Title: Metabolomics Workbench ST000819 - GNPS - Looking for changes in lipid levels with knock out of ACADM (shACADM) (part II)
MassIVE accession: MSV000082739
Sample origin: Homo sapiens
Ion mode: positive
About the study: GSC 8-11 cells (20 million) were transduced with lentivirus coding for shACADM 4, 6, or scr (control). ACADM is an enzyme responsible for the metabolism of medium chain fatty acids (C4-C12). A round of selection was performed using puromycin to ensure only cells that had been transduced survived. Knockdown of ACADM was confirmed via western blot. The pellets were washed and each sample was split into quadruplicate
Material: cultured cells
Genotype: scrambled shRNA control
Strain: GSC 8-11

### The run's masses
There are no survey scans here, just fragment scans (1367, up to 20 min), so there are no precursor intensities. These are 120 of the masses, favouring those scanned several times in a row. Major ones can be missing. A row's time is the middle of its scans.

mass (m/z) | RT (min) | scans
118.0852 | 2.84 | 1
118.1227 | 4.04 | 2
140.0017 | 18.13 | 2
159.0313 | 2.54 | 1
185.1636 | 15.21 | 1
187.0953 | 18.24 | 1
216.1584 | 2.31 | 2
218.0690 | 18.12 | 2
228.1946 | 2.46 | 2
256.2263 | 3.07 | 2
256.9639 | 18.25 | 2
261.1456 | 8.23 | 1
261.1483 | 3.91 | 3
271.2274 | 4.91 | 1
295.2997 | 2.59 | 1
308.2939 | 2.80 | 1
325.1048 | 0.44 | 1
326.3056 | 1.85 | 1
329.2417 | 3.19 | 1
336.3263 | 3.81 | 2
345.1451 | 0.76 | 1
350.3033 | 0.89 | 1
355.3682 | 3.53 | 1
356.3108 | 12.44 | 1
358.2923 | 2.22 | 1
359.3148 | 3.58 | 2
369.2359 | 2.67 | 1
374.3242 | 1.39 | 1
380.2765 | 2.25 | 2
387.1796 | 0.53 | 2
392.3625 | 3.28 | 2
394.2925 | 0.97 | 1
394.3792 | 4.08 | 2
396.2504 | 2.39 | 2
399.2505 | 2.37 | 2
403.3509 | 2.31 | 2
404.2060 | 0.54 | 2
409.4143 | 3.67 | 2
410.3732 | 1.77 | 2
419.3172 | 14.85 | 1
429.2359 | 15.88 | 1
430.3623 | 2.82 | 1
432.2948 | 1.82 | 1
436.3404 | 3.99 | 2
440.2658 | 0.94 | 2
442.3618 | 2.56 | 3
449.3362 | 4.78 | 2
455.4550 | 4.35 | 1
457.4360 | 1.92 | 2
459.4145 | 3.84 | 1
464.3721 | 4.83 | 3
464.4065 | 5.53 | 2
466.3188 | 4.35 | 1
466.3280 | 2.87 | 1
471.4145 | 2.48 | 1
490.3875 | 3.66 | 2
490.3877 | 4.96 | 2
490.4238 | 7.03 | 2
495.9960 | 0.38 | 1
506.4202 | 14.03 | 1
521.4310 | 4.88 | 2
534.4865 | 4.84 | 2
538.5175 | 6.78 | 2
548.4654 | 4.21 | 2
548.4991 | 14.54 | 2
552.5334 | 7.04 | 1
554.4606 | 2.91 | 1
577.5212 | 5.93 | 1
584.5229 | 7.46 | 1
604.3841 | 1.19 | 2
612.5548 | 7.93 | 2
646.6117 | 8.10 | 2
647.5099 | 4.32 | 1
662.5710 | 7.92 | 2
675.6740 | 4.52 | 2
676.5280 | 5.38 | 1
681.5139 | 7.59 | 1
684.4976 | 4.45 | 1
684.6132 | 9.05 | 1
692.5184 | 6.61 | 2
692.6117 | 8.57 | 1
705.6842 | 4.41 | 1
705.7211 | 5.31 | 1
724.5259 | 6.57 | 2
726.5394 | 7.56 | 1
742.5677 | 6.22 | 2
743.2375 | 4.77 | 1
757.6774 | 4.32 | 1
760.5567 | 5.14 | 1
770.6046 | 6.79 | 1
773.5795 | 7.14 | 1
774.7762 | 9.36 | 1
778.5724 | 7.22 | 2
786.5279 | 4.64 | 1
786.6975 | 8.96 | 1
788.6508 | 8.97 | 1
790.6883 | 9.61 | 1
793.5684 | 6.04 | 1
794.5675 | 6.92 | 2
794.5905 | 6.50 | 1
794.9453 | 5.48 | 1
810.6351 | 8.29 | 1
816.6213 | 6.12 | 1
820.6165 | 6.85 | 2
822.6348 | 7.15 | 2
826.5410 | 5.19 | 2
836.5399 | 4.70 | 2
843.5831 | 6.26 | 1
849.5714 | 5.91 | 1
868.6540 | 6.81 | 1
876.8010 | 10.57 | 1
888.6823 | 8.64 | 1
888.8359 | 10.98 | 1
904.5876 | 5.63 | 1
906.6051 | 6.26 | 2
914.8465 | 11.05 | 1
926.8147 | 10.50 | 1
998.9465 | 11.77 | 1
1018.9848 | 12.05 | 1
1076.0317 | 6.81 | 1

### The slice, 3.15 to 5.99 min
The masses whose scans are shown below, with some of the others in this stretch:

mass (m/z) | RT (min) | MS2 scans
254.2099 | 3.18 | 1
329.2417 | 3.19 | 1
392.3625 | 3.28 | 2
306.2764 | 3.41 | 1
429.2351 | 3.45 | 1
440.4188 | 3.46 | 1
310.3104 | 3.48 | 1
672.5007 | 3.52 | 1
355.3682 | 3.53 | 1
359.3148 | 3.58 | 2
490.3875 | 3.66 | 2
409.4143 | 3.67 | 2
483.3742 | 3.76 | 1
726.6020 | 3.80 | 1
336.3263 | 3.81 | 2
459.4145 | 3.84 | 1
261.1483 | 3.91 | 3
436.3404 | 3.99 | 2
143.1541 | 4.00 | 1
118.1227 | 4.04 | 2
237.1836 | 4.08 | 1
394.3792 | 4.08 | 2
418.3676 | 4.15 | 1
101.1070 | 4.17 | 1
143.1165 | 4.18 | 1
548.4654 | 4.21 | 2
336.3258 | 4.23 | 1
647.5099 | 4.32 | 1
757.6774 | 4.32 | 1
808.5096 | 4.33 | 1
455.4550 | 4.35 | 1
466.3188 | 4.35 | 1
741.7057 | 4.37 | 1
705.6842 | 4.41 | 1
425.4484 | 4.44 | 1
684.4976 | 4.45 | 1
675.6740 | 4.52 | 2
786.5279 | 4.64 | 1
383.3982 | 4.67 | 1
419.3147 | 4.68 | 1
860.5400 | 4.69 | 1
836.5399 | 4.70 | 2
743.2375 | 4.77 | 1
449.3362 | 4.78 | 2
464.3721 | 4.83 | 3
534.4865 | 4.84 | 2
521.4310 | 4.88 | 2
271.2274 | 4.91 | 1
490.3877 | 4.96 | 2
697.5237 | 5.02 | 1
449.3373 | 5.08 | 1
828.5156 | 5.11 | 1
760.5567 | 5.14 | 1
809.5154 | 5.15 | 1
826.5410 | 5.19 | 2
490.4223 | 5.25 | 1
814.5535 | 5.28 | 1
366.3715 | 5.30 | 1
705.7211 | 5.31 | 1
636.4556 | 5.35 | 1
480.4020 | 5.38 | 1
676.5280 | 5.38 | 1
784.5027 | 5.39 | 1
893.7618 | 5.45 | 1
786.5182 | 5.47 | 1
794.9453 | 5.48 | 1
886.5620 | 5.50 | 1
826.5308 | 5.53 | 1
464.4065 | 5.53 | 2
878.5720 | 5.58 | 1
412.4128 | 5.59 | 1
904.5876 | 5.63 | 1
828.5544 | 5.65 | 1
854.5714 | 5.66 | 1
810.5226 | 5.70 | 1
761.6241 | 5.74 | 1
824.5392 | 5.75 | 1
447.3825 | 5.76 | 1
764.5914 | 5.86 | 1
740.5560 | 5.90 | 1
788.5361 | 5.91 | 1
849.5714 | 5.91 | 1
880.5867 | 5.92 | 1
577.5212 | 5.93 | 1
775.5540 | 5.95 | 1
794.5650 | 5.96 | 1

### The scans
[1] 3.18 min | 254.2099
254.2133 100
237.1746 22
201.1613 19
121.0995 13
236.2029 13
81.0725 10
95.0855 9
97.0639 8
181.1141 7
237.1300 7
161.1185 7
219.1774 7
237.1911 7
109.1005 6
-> Small ions: 109.1005 C8H13+, 95.0855 C7H11+.

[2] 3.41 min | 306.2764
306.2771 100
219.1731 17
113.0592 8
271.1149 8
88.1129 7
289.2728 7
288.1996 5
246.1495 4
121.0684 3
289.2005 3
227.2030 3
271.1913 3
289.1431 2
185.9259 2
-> Small ions: 88.1129 C5H14N+.

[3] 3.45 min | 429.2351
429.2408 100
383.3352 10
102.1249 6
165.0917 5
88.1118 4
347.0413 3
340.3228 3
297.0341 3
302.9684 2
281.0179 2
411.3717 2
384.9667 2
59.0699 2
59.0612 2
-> Small ions: 165.0917 C10H13O2+, 88.1118 C5H14N+, 59.0612 C2H7N2+.

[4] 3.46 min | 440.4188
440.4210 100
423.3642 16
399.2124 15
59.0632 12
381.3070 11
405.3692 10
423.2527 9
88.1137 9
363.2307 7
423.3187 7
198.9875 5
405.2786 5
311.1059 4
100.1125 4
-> Small ions: 100.1125 C6H14N+.

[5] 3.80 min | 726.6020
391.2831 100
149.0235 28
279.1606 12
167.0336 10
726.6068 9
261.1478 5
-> Ranked ion formulas (unconfirmed): C46H80NO5+ 0.81. If right, neutral C46H76O5, [M+NH4]+.

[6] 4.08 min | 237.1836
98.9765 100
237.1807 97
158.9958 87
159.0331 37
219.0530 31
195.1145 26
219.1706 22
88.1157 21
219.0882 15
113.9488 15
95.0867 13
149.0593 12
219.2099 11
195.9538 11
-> No annotation.

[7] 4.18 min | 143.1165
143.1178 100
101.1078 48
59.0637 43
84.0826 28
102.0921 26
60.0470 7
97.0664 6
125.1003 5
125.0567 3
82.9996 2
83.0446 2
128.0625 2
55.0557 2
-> Tentative composition C7H15N2O+. This spectrum alone may not be enough to confirm it.

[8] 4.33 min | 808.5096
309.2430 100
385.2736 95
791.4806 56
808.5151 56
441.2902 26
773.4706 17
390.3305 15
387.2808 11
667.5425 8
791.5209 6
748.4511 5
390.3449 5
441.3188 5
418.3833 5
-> Losses from the precursor: H2O + NH3 to 773.4706. Tentative composition C44H75NO10P+.

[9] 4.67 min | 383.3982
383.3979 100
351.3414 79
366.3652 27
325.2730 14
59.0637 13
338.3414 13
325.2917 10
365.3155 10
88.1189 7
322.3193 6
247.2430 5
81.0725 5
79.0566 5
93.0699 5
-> Losses from the precursor: C2H7N to 338.3414. Small ions: 93.0699 C7H9+.

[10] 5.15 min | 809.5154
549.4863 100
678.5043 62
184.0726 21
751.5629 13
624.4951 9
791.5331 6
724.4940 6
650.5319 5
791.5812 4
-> Probably PI 32:1, C41H77O13P, as [M+H]+.

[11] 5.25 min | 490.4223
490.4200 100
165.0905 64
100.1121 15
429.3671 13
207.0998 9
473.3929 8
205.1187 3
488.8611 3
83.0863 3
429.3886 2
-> Small ions: 100.1121 C6H14N+. Ranked ion formulas (unconfirmed): C31H56NO3+ 0.57.

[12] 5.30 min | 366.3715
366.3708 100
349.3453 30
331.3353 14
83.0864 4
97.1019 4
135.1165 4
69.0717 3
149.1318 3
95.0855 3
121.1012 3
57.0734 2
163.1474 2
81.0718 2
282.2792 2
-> The ion is C24H48NO+.

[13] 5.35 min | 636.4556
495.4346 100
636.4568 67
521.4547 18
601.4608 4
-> Likely formula C33H66NO8P ([M+H]+, ion C33H67NO8P+).

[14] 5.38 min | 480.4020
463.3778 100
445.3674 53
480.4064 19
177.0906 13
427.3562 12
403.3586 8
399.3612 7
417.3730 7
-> Likely formula C29H50O4 ([M+NH4]+, ion C29H54NO4+).
Structure candidates for C29H50O4 [M+NH4]+, most likely first:
  CC1=C(CCC(C)(O)CCCC(C)CCCC(C)CCCC(C)C)C(=O)C2(C)OC2(C)C1=O, p=0.16
  Alpha-Tocospiro A, CC(=O)C1(O)C(C)=C(C)C(=O)C12CCC(C)(CCCC(C)CCCC(C)CCCC(C)C)O2, p=0.15
  CC1=C(C)C(=O)C2(CCC(C)(O)CCCC(C)CCCC(C)CCCC(C)C)OC2(C)C1=O, p=0.10
  CC1=C2CCC(C)(CCCC(C)CCCC(C)CCCC(C)C)OC23OC3(C)C(C)(O)C1=O, p=0.07
  CC(=O)C12OC(C)(CCCC(C)CCCC(C)CCCC(C)C)CCC1(O)C(=O)C(C)=C2C, p=0.05
  other, p=0.47

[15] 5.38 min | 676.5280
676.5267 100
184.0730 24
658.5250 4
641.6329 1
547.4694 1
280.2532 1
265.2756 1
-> Level 3: PC O-29:1 | C37H74NO7P | [M+H]+. Sum composition; the individual chains are not resolved.

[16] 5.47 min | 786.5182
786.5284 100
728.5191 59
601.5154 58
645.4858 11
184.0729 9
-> Tentative composition C40H78NNaO10P+. This ion alone may not settle the call.

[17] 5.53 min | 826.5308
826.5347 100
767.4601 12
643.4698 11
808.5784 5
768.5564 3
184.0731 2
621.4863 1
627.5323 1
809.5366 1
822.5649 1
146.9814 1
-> Likely formula C46H78NO8P ([M+Na]+, ion C46H78NNaO8P+).

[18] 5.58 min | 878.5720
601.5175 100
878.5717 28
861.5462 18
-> PI 36:3, C45H81O13P, [M+NH4]+; phosphatidylinositol by its class-specific fragments. Sum composition; the individual chains are not resolved.

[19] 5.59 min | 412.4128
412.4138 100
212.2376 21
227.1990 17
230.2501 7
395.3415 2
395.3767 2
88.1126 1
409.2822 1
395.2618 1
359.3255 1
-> Likely formula C26H53NO2 ([M+H]+, ion C26H54NO2+). Class: Fatty Acyls.
Structure candidates for C26H53NO2 [M+H]+, most likely first:
  CCCCCCCCCCCCNCCOC(=O)CCCCCCCCCCC (in silico), p=0.14
  other, p=0.86

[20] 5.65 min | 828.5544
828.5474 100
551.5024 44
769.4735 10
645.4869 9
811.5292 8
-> The ion is best explained as C41H83NO13P+.

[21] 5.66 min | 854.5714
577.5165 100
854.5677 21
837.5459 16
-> Likely formula C43H81O13P ([M+NH4]+, ion C43H85NO13P+). Class: Glycerophospholipids.

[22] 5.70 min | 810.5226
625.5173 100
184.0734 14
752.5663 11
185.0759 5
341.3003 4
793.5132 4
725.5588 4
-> PS 38:5, C44H76NO10P, [M+H]+; phosphatidylserine by its class-specific fragments.

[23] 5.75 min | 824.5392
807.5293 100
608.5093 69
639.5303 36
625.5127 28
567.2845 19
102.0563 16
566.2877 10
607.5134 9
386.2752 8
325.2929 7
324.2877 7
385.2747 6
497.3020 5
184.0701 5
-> [M+H]+ of PS 39:5, C45H78NO10P (rule-based lipid annotation).

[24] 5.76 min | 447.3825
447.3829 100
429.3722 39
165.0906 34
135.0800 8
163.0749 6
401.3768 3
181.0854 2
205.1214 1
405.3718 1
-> Likely formula C29H50O3 ([M+H]+, ion C29H51O3+). Class: Prenol lipids.
Structure candidates for C29H50O3 [M+H]+, most likely first:
  Tocopherylquinone, CC1=C(C)C(=O)C(CCC(C)(O)CCCC(C)CCCC(C)CCCC(C)C)=C(C)C1=O, p=0.50
  CC1=C(C)C(=O)C2(CCC(C)CCCC(C)CCCC(C)CCCC(C)C)OC2(C)C1=O, p=0.06
  CC1=C(C)C2=C(CCC(C)(CCCC(C)CCCC(C)CCCC(C)C)O2)C(C)(O)C1=O, p=0.06
  Cc1c(O)c(C)c2c(c1CO)OC(C)(CCCC(C)CCCC(C)CCCC(C)C)CC2, p=0.05
  CC1=C(C)C(C)(O)C(=O)C2=C1OC(C)(CCCC(C)CCCC(C)CCCC(C)C)CC2, p=0.04
  other, p=0.29

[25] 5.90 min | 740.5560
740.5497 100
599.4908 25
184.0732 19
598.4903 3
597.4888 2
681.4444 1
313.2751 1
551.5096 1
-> ether phosphatidylcholine; PC O-34:4; C42H78NO7P; [M+H]+.

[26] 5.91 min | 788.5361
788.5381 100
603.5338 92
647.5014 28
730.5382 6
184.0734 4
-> The ion is C42H79NO10P+.

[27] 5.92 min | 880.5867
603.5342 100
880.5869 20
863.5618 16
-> Losses from the precursor: NH3 to 863.5618. Likely formula C45H83O13P ([M+NH4]+, ion C45H87NO13P+).

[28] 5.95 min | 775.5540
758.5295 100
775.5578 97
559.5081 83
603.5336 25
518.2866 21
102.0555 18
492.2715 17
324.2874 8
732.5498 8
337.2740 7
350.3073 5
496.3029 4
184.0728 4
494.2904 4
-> Losses from the precursor: NH3 to 758.5295. Small ions: 102.0555 C4H8NO2+.

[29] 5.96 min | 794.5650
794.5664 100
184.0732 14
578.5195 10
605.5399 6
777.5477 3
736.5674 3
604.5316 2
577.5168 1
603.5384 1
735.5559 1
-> Formula only (level 4): ion C45H81NO8P+; adduct uncertain.

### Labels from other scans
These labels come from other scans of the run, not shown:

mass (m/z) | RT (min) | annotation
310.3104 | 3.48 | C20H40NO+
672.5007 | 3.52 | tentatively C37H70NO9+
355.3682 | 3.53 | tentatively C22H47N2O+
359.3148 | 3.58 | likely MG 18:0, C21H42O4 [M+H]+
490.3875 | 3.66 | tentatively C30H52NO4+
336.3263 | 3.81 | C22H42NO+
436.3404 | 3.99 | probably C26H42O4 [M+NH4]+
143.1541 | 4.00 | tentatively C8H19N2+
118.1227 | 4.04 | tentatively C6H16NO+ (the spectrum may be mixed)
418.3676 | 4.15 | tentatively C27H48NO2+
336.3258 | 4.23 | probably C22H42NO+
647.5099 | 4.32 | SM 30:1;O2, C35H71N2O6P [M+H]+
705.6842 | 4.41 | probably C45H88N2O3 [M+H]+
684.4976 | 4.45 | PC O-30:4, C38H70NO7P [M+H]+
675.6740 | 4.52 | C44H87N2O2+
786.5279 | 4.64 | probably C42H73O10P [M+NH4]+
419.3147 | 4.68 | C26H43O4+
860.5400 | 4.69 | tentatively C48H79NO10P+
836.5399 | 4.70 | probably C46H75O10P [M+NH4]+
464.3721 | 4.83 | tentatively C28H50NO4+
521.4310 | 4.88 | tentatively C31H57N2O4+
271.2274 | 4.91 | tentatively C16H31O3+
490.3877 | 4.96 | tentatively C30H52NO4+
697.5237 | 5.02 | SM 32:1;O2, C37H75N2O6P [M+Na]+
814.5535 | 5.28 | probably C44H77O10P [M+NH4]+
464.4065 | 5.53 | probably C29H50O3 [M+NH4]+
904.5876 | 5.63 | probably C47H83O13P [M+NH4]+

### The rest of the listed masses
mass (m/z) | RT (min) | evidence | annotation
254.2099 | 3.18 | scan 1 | unlabelled
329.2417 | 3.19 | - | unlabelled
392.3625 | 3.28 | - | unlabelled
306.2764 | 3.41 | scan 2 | unlabelled
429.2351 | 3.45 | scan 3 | unlabelled
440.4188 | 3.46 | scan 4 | unlabelled
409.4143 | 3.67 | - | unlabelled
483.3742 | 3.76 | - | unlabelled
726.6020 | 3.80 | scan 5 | unlabelled
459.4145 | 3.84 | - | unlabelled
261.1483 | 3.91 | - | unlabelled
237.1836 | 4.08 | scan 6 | unlabelled
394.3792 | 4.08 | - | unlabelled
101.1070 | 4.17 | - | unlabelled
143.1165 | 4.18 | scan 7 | tentatively C7H15N2O+
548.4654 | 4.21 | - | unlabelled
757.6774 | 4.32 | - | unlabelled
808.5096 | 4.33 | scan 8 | tentatively C44H75NO10P+
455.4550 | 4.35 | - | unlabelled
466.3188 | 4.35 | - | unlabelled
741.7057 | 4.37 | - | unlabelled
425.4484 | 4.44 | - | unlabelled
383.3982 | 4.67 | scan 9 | unlabelled
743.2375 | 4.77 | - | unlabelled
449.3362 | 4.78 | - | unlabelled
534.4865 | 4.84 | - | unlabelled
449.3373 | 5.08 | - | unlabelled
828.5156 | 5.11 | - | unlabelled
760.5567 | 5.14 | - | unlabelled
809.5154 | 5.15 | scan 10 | likely PI 32:1, C41H77O13P [M+H]+
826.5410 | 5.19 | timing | probably [M+NH4]+ of the molecule that gives 809.5154 (likely PI 32:1)
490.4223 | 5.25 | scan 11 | unlabelled
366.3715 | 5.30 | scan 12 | C24H48NO+
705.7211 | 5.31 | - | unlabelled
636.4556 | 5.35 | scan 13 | probably C33H66NO8P [M+H]+
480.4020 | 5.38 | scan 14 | probably C29H50O4 [M+NH4]+
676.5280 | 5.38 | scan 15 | PC O-29:1, C37H74NO7P [M+H]+
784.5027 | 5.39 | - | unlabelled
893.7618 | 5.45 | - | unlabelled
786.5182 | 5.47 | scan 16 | tentatively C40H78NNaO10P+
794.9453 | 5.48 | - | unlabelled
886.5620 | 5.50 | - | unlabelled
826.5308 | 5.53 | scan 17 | probably C46H78NO8P [M+Na]+
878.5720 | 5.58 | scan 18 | PI 36:3, C45H81O13P [M+NH4]+
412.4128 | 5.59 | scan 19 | probably C26H53NO2 [M+H]+
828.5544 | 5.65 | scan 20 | C41H83NO13P+
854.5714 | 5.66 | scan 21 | probably C43H81O13P [M+NH4]+
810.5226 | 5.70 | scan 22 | PS 38:5, C44H76NO10P [M+H]+
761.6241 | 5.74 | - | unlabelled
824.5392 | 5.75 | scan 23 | PS 39:5, C45H78NO10P [M+H]+
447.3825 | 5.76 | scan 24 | probably C29H50O3 [M+H]+
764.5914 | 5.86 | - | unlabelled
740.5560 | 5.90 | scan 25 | PC O-34:4, C42H78NO7P [M+H]+
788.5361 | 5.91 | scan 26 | C42H79NO10P+
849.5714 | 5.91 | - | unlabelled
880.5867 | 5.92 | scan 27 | probably C45H83O13P [M+NH4]+
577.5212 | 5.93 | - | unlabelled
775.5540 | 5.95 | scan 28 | unlabelled
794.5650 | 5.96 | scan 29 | C45H81NO8P+

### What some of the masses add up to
- At 5.15 min, 2 masses probably come from one molecule, likely PI 32:1 (C41H77O13P): 809.5154 [M+H]+ and 826.5410 [M+NH4]+.